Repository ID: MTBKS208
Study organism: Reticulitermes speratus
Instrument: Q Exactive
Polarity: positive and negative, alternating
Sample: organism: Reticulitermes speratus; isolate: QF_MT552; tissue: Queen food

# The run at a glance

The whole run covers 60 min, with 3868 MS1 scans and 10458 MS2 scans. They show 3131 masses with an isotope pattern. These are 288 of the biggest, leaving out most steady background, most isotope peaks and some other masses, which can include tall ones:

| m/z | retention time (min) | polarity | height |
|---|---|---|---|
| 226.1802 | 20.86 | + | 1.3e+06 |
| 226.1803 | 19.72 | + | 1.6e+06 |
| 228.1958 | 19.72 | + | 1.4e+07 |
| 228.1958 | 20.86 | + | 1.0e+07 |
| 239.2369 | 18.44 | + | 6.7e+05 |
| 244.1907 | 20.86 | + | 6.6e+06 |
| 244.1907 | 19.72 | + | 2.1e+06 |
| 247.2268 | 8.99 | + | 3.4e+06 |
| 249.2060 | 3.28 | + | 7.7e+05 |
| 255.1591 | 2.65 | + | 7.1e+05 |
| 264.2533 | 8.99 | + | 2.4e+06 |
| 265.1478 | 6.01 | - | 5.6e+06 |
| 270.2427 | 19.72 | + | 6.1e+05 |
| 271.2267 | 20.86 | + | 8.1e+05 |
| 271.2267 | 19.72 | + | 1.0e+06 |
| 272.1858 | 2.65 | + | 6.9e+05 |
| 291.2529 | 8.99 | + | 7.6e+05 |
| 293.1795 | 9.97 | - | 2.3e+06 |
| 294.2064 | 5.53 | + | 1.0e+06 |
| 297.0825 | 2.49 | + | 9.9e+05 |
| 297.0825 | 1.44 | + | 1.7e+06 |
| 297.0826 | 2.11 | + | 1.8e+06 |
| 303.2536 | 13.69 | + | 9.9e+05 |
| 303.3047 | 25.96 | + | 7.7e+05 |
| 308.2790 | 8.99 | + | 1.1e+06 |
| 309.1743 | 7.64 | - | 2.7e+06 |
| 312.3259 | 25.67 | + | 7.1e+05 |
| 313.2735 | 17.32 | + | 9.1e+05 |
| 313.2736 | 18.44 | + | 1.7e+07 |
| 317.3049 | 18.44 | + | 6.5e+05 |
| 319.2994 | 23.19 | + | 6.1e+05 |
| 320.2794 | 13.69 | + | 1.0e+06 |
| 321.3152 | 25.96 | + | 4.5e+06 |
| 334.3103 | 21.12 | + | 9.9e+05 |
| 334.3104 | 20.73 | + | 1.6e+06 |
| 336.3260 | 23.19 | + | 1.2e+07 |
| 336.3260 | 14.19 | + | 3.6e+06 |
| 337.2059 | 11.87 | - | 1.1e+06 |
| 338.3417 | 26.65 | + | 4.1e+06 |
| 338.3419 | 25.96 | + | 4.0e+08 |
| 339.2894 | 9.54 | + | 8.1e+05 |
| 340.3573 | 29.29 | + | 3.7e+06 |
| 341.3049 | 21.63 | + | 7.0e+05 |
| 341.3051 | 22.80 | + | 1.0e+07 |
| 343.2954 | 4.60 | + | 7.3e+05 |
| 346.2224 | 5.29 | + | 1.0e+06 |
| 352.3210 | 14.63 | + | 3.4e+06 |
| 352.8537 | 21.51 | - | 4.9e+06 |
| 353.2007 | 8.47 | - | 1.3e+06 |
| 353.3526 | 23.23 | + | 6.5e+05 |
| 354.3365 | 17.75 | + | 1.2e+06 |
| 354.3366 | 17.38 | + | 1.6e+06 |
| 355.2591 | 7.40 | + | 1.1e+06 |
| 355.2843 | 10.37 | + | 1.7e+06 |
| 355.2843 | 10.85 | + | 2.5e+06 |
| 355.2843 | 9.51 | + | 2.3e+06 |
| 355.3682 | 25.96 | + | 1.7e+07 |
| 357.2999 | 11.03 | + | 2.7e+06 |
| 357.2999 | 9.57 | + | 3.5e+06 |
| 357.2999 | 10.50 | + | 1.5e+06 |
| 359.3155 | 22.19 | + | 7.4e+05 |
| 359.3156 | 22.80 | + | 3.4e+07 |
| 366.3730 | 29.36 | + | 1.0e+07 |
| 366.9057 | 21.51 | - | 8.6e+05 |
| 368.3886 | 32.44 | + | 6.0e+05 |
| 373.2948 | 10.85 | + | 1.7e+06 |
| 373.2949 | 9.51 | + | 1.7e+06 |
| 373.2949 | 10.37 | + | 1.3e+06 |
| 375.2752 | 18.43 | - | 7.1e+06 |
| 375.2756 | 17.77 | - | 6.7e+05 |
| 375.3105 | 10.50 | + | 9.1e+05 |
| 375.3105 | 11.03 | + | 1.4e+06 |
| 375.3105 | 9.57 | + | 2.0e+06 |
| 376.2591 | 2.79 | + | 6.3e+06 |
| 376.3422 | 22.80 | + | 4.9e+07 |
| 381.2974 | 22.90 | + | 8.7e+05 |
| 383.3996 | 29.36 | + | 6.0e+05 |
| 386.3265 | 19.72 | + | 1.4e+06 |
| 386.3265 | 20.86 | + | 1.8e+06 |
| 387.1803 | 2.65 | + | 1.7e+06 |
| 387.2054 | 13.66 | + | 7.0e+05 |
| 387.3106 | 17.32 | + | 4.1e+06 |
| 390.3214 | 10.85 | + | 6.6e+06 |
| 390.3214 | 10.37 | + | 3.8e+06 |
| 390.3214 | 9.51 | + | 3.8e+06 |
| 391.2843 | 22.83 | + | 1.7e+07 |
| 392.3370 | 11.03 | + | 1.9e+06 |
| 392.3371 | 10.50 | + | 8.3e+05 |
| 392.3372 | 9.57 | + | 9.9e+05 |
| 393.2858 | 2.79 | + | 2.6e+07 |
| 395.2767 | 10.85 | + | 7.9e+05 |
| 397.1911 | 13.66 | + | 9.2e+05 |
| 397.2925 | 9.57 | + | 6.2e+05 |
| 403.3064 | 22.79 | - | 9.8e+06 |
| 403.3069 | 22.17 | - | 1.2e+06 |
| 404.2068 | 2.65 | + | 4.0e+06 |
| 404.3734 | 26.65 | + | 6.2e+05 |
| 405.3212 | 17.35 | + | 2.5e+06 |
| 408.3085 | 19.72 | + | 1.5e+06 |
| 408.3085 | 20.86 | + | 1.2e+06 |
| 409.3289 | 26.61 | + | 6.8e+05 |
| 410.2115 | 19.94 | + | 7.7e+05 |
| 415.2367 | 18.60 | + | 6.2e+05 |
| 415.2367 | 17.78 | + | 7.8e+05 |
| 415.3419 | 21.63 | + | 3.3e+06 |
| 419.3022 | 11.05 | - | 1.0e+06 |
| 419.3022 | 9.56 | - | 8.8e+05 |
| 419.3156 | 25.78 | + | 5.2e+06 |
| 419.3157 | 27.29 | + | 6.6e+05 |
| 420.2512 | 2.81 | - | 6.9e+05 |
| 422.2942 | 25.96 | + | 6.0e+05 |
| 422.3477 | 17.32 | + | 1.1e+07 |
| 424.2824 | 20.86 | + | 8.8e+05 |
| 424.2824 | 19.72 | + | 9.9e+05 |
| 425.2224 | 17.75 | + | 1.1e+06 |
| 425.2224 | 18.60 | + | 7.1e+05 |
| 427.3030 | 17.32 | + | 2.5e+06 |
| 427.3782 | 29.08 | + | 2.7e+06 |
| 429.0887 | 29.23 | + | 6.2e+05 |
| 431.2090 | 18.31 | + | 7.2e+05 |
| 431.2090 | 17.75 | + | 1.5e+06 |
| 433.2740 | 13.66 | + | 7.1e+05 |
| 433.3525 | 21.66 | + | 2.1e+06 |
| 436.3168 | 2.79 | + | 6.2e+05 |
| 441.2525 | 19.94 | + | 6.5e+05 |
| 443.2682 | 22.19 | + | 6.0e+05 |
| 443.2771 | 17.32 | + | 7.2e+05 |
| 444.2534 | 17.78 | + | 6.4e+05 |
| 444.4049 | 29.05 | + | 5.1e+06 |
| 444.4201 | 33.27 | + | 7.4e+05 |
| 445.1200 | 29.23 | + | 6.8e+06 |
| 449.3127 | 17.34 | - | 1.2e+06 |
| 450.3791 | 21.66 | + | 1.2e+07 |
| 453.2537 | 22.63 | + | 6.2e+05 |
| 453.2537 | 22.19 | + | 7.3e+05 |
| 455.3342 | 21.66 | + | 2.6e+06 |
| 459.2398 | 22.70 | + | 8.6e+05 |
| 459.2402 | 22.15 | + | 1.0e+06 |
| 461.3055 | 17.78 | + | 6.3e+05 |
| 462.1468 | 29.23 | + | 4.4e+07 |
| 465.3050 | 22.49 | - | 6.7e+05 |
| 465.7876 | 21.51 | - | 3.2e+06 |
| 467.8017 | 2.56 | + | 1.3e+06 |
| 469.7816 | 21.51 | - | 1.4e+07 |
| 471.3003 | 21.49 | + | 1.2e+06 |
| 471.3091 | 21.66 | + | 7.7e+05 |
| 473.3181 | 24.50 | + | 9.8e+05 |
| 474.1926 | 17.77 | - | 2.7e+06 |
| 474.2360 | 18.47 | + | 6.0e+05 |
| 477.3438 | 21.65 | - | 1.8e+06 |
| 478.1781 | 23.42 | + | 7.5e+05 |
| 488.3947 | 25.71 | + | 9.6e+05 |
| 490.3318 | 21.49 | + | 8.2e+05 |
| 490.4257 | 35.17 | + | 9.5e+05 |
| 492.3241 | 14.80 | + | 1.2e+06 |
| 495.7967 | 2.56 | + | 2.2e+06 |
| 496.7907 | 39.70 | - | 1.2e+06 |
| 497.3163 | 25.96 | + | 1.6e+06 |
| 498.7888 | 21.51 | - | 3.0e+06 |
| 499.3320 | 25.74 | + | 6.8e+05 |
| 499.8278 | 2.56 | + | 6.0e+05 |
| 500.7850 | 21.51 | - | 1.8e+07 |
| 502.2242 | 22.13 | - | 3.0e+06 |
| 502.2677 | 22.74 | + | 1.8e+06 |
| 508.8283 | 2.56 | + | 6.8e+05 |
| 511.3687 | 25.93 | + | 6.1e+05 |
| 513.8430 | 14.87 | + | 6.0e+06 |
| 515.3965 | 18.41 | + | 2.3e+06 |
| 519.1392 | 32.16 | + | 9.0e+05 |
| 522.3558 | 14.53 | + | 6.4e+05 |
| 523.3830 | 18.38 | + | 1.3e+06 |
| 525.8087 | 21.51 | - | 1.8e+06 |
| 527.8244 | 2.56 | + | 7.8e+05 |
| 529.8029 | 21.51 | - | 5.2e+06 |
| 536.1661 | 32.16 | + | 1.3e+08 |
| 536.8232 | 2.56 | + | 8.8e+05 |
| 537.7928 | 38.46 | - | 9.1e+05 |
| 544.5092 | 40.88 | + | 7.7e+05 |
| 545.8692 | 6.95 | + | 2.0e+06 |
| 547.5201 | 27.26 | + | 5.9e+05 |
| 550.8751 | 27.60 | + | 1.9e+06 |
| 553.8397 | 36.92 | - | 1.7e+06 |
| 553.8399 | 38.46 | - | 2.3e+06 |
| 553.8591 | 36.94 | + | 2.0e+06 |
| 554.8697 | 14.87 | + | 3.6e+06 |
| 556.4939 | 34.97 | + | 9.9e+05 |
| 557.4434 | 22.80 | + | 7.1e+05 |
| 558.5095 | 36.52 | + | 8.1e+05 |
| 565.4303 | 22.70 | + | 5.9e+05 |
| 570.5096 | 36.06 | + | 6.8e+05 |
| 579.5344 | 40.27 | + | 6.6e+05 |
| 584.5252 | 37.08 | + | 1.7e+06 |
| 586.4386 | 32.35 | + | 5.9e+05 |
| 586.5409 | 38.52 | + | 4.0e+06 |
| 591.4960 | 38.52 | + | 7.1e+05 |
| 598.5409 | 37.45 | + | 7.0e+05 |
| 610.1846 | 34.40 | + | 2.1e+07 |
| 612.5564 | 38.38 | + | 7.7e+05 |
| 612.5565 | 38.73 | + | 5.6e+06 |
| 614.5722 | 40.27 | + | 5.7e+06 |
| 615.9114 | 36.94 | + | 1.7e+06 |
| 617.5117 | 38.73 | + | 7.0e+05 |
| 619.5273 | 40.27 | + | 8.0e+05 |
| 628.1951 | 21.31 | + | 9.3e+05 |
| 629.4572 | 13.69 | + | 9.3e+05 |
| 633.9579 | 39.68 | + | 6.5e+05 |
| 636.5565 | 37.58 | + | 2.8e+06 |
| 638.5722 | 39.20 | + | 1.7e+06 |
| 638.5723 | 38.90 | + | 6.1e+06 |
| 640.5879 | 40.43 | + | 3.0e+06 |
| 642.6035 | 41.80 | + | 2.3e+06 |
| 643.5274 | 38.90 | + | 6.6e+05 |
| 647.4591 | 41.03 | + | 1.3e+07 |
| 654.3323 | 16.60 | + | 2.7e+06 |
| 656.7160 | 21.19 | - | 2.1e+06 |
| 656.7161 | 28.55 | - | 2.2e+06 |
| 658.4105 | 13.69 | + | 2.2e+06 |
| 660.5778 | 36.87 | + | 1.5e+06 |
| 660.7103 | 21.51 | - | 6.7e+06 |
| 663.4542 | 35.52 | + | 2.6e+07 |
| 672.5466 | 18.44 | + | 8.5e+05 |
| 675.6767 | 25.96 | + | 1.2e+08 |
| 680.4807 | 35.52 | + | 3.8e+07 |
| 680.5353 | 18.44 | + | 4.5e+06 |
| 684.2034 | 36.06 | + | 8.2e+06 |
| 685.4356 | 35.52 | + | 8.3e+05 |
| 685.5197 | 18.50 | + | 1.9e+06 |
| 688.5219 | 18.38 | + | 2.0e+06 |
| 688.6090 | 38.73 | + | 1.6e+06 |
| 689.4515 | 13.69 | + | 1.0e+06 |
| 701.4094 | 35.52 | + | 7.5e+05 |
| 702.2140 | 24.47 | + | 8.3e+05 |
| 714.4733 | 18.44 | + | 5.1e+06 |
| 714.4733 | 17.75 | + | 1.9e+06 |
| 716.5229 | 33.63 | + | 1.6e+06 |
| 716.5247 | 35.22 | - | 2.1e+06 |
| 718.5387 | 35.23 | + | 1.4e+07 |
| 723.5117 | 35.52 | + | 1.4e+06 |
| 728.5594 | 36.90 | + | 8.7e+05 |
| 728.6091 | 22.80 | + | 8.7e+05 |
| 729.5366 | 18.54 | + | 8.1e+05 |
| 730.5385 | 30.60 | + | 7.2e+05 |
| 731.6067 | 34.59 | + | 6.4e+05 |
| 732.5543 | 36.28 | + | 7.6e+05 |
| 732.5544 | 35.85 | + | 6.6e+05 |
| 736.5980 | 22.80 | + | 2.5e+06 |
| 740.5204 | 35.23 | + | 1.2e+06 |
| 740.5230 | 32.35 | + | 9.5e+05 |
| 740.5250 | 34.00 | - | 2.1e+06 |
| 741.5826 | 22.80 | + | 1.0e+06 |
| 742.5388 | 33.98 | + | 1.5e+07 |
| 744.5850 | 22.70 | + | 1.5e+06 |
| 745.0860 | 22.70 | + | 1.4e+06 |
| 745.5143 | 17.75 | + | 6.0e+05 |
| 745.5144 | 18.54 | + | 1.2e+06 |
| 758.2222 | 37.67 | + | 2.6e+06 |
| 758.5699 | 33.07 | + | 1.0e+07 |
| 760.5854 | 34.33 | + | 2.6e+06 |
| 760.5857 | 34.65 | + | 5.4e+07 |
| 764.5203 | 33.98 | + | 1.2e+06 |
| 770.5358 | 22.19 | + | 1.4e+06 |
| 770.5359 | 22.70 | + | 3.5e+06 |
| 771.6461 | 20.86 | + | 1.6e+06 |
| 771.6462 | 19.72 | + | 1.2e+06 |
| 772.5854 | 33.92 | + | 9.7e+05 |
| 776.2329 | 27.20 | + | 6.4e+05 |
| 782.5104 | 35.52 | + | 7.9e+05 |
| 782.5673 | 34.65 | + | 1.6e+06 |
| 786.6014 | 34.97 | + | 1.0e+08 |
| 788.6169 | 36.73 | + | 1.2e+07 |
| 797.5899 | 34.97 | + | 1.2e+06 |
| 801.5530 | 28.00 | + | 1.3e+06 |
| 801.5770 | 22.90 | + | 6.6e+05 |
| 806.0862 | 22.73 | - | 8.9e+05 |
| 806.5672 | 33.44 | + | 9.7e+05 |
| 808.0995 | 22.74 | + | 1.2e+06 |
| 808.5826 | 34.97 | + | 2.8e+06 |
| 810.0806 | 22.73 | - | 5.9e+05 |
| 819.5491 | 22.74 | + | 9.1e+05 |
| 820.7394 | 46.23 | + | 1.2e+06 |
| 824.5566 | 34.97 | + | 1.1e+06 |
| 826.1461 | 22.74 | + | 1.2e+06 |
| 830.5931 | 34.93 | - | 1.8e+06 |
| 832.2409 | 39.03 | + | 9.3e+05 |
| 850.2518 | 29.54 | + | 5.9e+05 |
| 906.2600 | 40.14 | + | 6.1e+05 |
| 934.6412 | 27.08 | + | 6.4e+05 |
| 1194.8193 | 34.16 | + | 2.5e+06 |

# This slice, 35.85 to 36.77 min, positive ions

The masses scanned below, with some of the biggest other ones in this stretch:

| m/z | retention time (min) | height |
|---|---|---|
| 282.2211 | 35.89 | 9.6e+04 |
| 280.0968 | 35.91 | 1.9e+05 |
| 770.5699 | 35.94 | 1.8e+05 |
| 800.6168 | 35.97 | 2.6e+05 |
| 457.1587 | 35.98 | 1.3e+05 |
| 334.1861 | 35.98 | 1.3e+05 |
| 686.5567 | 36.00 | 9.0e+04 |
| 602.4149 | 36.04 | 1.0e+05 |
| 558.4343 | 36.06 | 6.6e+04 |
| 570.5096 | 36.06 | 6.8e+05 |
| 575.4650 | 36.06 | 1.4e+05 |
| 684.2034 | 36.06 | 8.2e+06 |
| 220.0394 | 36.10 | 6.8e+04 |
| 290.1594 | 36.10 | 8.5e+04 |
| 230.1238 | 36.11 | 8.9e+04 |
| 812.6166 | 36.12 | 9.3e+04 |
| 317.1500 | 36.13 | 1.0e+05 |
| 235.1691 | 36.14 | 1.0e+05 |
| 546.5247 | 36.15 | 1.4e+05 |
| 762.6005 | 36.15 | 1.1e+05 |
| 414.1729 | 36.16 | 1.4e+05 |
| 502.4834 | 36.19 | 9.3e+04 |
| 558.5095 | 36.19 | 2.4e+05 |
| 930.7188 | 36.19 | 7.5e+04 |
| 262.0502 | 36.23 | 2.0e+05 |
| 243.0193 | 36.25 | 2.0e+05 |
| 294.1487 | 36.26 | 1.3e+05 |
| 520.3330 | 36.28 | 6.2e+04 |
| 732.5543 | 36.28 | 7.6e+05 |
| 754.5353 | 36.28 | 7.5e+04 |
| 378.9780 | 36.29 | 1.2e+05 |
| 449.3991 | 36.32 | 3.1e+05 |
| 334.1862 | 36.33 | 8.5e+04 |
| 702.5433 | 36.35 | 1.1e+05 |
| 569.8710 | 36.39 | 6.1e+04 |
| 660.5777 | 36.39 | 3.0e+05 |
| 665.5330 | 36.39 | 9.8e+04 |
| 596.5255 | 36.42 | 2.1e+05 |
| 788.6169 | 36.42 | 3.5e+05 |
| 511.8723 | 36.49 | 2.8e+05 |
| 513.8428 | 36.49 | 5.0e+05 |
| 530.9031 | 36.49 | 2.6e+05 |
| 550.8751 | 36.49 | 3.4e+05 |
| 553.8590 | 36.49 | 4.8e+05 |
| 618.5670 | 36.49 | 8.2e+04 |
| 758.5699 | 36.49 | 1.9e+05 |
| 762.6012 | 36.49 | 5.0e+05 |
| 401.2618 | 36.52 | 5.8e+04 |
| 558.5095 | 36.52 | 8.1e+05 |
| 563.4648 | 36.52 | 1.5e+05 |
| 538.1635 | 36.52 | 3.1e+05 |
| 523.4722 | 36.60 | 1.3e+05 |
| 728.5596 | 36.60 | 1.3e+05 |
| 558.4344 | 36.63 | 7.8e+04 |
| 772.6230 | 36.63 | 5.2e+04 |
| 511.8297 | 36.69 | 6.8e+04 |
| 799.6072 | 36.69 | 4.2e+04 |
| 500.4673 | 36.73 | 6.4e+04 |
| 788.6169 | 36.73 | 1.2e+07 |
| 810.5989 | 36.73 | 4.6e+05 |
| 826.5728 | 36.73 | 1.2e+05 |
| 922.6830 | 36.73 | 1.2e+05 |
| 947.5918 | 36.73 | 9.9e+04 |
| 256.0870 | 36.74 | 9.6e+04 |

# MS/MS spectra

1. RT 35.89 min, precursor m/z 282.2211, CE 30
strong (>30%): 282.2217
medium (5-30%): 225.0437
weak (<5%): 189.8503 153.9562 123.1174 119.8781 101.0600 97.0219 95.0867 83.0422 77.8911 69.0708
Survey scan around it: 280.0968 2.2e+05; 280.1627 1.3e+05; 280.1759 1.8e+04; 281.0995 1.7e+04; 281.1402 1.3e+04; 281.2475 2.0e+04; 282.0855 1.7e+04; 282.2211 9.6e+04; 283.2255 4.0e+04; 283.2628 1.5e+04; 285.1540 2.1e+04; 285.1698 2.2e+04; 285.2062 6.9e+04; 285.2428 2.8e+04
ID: Reads as siloxane background ion. This scan alone may not settle the call.

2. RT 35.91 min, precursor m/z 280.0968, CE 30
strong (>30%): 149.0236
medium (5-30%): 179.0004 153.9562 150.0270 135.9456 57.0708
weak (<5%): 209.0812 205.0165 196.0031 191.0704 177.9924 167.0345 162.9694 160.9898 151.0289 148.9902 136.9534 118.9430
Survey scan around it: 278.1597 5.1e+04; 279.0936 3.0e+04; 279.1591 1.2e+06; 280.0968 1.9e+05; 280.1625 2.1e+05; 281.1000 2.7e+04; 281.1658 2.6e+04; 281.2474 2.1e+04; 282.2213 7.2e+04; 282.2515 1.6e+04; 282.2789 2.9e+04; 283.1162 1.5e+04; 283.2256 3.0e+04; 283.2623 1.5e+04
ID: Candidate ion formulas, none certain: C17H14NO3+ 0.62. If right, neutral C17H13NO3, [M+H]+. The spectrum may be mixed.

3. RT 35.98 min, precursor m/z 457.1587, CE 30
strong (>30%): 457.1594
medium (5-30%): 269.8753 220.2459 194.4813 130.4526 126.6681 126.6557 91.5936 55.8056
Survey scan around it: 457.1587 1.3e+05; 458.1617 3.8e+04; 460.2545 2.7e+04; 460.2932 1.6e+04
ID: Tentative composition C21H26N2NaO8+. Another ion of the same compound would help confirm this.

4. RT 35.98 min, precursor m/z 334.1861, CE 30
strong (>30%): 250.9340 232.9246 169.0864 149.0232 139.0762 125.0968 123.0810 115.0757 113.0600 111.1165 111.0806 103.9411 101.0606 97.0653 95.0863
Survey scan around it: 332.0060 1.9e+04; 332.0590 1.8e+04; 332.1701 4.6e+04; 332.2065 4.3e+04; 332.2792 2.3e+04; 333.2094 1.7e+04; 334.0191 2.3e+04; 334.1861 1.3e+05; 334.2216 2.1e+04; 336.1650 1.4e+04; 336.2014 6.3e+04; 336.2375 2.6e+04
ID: Tentative composition C15H28NO7+.
Peaks: 169.0864 C9H13O3+ loss of C6H15NO4 | 149.0232 C8H5O3+ | 139.0762 C8H11O2+ loss of C7H17NO5 | 125.0968 C8H13O+ | 123.0810 C8H11O+ | 115.0757 C6H11O2+ | 113.0600 C6H9O2+ | 111.1165 C8H15+ | 111.0806 C7H11O+ | 101.0606 C5H9O2+ | 97.0653 C6H9O+ | 95.0863 C7H11+

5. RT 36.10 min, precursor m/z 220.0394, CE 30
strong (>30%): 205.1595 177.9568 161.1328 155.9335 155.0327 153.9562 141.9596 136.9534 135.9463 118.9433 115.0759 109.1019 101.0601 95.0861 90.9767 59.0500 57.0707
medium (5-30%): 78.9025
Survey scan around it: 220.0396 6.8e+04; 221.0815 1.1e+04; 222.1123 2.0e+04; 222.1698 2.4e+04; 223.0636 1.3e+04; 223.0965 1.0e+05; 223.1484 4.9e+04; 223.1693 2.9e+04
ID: Probably not a sample metabolite as such: iron adduct ion, FeC7H16O4+.

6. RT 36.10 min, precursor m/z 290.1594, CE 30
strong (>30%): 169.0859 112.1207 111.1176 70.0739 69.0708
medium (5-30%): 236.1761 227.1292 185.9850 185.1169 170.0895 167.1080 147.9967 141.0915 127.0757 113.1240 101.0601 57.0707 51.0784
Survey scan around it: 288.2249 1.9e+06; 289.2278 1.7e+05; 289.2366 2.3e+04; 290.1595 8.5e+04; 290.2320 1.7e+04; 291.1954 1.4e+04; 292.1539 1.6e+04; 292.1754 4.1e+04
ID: Tentative composition C13H24NO6+.
Peaks: 227.1292 C12H19O4+ loss of CH5NO2 | 185.1169 C10H17O3+ loss of C3H7NO3 | 169.0859 C9H13O3+ loss of C4H11NO3 | 167.1080 C10H15O2+ loss of C3H9NO4 | 141.0915 C8H13O2+ loss of C5H11NO4 | 127.0757 C7H11O2+ loss of C6H13NO4 | 111.1176 C8H15+ loss of C5H9NO6 | 101.0601 C5H9O2+ loss of C8H15NO4 | 69.0708 C5H9+ | 57.0707 C4H9+

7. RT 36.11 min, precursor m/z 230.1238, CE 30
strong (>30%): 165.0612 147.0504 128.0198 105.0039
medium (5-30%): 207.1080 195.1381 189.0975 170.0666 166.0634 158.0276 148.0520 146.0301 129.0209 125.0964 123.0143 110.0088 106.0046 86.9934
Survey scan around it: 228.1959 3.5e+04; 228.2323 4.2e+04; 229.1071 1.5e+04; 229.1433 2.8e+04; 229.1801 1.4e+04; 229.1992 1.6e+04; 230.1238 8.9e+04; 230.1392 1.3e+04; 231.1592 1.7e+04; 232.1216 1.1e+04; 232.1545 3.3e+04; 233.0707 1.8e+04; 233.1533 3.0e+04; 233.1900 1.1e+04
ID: Unknown.

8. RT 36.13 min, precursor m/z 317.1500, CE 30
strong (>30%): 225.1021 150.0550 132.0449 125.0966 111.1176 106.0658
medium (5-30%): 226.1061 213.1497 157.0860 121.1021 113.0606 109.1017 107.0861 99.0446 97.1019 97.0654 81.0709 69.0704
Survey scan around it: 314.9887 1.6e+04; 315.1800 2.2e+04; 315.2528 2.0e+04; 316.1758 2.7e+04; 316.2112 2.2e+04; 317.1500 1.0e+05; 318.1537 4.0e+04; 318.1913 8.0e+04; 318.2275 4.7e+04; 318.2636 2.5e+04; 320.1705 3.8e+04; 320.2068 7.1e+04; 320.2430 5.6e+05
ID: No annotation.

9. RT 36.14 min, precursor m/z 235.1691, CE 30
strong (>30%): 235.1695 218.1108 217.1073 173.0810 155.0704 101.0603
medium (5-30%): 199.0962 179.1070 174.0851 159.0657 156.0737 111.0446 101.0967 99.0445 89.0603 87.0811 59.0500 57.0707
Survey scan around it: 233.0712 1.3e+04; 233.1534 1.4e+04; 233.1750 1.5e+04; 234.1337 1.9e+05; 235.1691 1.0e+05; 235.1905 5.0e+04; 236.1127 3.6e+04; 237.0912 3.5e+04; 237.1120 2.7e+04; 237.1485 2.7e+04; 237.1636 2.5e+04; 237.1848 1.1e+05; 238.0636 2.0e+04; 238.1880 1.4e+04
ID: Tentative composition C15H23O2+. The call may need more than this one scan. Much of the strong signal is not assigned to this ion.

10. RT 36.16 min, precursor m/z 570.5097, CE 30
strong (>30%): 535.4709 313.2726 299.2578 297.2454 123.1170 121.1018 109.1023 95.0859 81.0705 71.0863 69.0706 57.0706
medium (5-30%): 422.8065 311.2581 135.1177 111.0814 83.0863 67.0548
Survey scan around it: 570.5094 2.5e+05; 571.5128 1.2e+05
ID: Ion formula C34H68NO5+; adduct and structure open. Class: Glycerolipids.
Peaks: 311.2581 C19H35O3+ | 297.2454 C21H31N+• | 135.1177 C10H15+ | 123.1170 C9H15+ | 121.1018 C9H13+ | 111.0814 C7H11O+ | 109.1023 C8H13+ | 95.0859 C7H11+ | 83.0863 C6H11+ | 81.0705 C6H9+ | 71.0863 C5H11+ | 69.0706 C5H9+ | 67.0548 C5H7+ | 57.0706 C4H9+

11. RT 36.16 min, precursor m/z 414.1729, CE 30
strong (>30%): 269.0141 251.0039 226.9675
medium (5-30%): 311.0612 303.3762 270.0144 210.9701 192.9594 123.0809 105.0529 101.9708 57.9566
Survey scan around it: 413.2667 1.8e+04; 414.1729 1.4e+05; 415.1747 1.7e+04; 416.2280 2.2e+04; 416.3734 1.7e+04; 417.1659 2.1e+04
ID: Probably not a sample metabolite as such: iron adduct ion, FeC16H38O6S+. This scan alone may not settle the call.

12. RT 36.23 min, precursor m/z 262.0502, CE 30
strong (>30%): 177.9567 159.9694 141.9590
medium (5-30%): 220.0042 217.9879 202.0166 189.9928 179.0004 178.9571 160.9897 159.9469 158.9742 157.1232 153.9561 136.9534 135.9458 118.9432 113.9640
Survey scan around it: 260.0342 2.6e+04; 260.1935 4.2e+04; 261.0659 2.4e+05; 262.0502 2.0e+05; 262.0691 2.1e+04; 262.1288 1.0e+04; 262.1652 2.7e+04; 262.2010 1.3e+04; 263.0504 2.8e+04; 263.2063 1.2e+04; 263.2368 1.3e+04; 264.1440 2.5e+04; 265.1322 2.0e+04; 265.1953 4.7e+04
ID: Probably not a sample metabolite as such: iron adduct ion, FeC9H18O5+.

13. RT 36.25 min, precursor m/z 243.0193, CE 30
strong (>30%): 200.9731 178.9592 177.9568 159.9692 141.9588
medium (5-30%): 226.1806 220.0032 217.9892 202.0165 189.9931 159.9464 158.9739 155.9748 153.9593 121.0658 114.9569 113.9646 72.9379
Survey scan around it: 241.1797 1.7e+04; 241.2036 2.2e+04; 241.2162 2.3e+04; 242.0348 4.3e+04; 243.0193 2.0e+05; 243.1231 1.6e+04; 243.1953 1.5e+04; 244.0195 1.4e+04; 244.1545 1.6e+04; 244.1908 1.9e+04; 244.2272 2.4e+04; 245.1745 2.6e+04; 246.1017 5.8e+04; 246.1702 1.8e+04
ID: Reads as inorganic or metal-containing ion.

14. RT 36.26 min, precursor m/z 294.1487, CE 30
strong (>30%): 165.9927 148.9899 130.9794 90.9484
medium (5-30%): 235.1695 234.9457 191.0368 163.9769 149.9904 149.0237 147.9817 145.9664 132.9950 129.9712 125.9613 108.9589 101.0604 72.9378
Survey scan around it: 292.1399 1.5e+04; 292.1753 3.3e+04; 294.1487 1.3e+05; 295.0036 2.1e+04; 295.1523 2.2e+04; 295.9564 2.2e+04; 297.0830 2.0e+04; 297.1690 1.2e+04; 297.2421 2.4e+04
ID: Probably not a sample metabolite as such: iron adduct ion, FeC12H30O4+.

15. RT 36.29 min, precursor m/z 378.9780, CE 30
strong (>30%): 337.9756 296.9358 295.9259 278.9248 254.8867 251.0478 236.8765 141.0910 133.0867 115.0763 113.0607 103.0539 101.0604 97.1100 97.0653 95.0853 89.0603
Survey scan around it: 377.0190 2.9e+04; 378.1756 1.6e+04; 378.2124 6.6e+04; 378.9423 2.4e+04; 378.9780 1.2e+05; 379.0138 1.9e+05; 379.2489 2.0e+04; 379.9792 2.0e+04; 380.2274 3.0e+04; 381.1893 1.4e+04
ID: Reads as inorganic or metal-containing ion. The spectrum may be mixed.

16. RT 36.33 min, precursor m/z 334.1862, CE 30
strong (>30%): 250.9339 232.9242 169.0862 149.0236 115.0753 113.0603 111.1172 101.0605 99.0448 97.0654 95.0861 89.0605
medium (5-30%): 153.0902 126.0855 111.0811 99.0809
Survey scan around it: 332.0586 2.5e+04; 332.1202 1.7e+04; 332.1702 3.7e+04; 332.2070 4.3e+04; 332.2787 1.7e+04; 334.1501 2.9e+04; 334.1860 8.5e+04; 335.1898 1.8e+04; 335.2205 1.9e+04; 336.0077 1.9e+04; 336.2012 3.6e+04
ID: Tentative composition C15H28NO7+.
Peaks: 169.0862 C9H13O3+ loss of C6H15NO4 | 149.0236 C8H5O3+ | 115.0753 C6H11O2+ | 113.0603 C6H9O2+ | 111.1172 C8H15+ | 111.0811 C7H11O+ | 101.0605 C5H9O2+ | 99.0809 C6H11O+ | 99.0448 C5H7O2+ | 97.0654 C6H9O+ | 95.0861 C7H11+ | 89.0605 C4H9O2+

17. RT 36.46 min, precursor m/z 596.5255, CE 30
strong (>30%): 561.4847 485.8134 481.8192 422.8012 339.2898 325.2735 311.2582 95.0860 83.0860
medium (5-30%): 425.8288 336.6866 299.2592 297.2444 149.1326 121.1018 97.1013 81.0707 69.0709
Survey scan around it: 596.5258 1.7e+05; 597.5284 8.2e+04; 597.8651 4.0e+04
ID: Ion formula C36H70NO5+; adduct and structure open.

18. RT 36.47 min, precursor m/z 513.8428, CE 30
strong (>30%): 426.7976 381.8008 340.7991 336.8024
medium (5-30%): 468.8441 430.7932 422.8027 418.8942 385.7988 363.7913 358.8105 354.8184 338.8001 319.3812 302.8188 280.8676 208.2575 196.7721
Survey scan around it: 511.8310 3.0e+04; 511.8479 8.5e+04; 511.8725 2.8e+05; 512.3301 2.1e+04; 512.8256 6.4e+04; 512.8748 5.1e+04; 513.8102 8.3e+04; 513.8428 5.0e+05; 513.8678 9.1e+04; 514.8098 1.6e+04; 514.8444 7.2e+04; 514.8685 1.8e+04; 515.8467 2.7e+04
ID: Reads as inorganic or metal-containing ion.

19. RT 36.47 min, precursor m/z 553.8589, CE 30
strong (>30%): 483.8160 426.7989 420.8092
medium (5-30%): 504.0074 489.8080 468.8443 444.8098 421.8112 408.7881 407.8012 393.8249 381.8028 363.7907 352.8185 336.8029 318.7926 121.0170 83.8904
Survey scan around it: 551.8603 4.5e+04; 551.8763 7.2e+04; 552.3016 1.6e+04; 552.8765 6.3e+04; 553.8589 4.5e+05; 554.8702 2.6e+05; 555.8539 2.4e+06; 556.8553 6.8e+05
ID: Reads as inorganic or metal-containing ion.

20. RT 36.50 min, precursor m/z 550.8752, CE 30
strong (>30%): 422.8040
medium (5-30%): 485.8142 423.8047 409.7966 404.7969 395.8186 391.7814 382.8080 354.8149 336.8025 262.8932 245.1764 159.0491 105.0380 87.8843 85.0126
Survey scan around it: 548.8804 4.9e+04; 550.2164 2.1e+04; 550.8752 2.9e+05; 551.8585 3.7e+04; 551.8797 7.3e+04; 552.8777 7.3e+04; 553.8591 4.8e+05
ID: Reads as inorganic or metal-containing ion.

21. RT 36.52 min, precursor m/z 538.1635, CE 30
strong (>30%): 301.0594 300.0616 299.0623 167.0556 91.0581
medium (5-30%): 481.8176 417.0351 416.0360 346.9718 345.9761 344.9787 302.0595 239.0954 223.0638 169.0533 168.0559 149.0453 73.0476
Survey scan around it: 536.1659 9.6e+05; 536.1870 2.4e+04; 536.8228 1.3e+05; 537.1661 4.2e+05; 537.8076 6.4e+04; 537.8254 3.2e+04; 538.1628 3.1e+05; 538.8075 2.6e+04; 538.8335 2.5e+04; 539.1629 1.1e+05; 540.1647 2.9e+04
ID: Unassigned.

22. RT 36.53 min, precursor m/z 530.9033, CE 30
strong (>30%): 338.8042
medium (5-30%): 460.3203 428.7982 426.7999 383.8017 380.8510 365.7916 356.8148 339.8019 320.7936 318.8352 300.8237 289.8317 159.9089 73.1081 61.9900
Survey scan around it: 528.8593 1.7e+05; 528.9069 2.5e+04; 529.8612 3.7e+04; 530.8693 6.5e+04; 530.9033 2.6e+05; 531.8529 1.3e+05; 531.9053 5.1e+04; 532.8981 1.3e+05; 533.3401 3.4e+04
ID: Reads as inorganic or metal-containing ion.

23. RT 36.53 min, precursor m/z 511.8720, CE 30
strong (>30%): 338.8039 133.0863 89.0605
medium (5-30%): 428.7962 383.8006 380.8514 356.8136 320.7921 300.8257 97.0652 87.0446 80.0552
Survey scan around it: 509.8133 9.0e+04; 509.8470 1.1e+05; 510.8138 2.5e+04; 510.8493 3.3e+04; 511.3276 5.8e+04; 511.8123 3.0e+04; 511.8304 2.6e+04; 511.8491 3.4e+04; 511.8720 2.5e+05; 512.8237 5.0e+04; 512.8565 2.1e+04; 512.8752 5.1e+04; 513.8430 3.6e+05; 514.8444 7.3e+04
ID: Reads as inorganic or metal-containing ion.

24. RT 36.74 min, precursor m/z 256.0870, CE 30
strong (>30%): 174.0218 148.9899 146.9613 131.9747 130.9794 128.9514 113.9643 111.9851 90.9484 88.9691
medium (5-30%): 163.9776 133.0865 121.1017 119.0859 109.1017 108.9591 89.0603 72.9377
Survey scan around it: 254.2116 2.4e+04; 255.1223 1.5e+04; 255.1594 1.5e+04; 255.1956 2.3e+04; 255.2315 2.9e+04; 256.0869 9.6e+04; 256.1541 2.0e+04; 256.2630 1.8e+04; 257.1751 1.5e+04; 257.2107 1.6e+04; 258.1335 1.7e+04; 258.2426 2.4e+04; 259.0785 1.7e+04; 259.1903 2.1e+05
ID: Probably not a sample metabolite as such: iron adduct ion, FeC10H20N2O2+.

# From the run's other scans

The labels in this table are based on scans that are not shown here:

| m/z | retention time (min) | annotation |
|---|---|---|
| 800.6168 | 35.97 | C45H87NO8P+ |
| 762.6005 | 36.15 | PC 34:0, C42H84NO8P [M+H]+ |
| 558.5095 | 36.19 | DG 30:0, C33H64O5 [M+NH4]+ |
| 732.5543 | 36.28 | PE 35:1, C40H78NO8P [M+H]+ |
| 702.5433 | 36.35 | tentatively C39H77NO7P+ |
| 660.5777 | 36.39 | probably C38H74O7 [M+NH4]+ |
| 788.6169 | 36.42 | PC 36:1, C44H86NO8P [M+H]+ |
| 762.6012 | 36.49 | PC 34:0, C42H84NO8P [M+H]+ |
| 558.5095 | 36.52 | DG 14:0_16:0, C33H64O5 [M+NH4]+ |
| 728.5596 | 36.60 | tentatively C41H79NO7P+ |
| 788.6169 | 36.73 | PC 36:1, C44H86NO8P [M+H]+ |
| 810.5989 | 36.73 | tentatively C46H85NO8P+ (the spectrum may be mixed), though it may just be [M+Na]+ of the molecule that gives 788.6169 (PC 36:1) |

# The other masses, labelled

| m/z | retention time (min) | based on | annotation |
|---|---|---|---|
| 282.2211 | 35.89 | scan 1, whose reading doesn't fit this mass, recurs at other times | unassigned (perhaps background, or a peak's tail) |
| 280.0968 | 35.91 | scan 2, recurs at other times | unassigned (perhaps background, or a peak's tail) |
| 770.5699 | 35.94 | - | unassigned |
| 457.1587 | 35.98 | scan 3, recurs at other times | tentatively C21H26N2NaO8+ (perhaps background, or a peak's tail) |
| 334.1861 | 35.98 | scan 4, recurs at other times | tentatively C15H28NO7+ (perhaps background, or a peak's tail) |
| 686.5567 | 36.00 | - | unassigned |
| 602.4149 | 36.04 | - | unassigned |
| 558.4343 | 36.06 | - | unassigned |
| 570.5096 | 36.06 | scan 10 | C34H68NO5+ |
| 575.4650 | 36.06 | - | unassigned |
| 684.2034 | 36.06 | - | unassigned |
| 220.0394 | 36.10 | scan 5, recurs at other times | probably an iron adduct ion (perhaps background, or a peak's tail) |
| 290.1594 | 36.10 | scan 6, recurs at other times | tentatively C13H24NO6+ (perhaps background, or a peak's tail) |
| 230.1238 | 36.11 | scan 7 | unassigned |
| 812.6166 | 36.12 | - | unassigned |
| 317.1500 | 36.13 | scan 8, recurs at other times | unassigned (perhaps background, or a peak's tail) |
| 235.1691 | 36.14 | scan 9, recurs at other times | tentatively C15H23O2+ (the spectrum may be mixed) (perhaps background, or a peak's tail) |
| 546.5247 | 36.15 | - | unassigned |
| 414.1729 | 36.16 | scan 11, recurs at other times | probably an iron adduct ion (perhaps background, or a peak's tail) |
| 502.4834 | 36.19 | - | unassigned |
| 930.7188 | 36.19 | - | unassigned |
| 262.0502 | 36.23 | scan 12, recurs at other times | probably an iron adduct ion (perhaps background, or a peak's tail) |
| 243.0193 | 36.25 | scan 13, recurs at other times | probably an inorganic or metal-containing ion (perhaps background, or a peak's tail) |
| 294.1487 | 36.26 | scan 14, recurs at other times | probably an iron adduct ion (perhaps background, or a peak's tail) |
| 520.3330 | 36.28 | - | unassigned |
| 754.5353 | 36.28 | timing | probably [M+Na]+ of the molecule that gives 732.5543 (PE 35:1) |
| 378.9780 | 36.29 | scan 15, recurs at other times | probably an inorganic or metal-containing ion (perhaps background, or a peak's tail) |
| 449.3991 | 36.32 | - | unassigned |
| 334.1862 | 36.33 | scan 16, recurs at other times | tentatively C15H28NO7+ (perhaps background, or a peak's tail) |
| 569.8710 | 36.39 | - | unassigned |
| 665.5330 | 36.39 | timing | probably [M+Na]+ of the molecule that gives 660.5777 (C38H74O7) |
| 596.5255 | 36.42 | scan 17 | probably C36H70NO5+ |
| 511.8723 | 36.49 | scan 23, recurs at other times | probably an inorganic or metal-containing ion (perhaps background, or a peak's tail) |
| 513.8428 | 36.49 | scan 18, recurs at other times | probably an inorganic or metal-containing ion (perhaps background, or a peak's tail) |
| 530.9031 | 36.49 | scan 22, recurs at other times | probably an inorganic or metal-containing ion (perhaps background, or a peak's tail) |
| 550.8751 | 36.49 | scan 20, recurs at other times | probably an inorganic or metal-containing ion (perhaps background, or a peak's tail) |
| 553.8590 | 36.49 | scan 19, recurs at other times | probably an inorganic or metal-containing ion (perhaps background, or a peak's tail) |
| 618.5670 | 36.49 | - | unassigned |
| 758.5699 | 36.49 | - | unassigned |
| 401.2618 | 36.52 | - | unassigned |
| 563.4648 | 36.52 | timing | probably [M+Na]+ of the molecule that gives 558.5095 (DG 14:0_16:0) |
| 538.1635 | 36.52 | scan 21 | unassigned |
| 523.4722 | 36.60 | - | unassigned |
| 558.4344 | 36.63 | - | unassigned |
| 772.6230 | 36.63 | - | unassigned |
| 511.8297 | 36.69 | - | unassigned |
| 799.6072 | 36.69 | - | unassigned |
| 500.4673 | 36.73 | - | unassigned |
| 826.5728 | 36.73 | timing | probably [M+K]+ of the molecule that gives 788.6169 (PC 36:1) |
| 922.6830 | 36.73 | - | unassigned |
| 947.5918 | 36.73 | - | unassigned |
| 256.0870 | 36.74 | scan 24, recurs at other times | probably an iron adduct ion (perhaps background, or a peak's tail) |

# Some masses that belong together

- At 36.28 min, 2 masses probably come from one molecule, PE 35:1 (C40H78NO8P): 732.5543 [M+H]+ and 754.5353 [M+Na]+.
- At 36.39 min, 2 masses probably come from one molecule, C38H74O7: 660.5777 [M+NH4]+ and 665.5330 [M+Na]+.
- At 36.52 min, 2 masses probably come from one molecule, DG 14:0_16:0 (C33H64O5): 558.5095 [M+NH4]+ and 563.4648 [M+Na]+.
- At 36.73 min, 2 masses probably come from one molecule, PC 36:1 (C44H86NO8P): 788.6169 [M+H]+ and 826.5728 [M+K]+.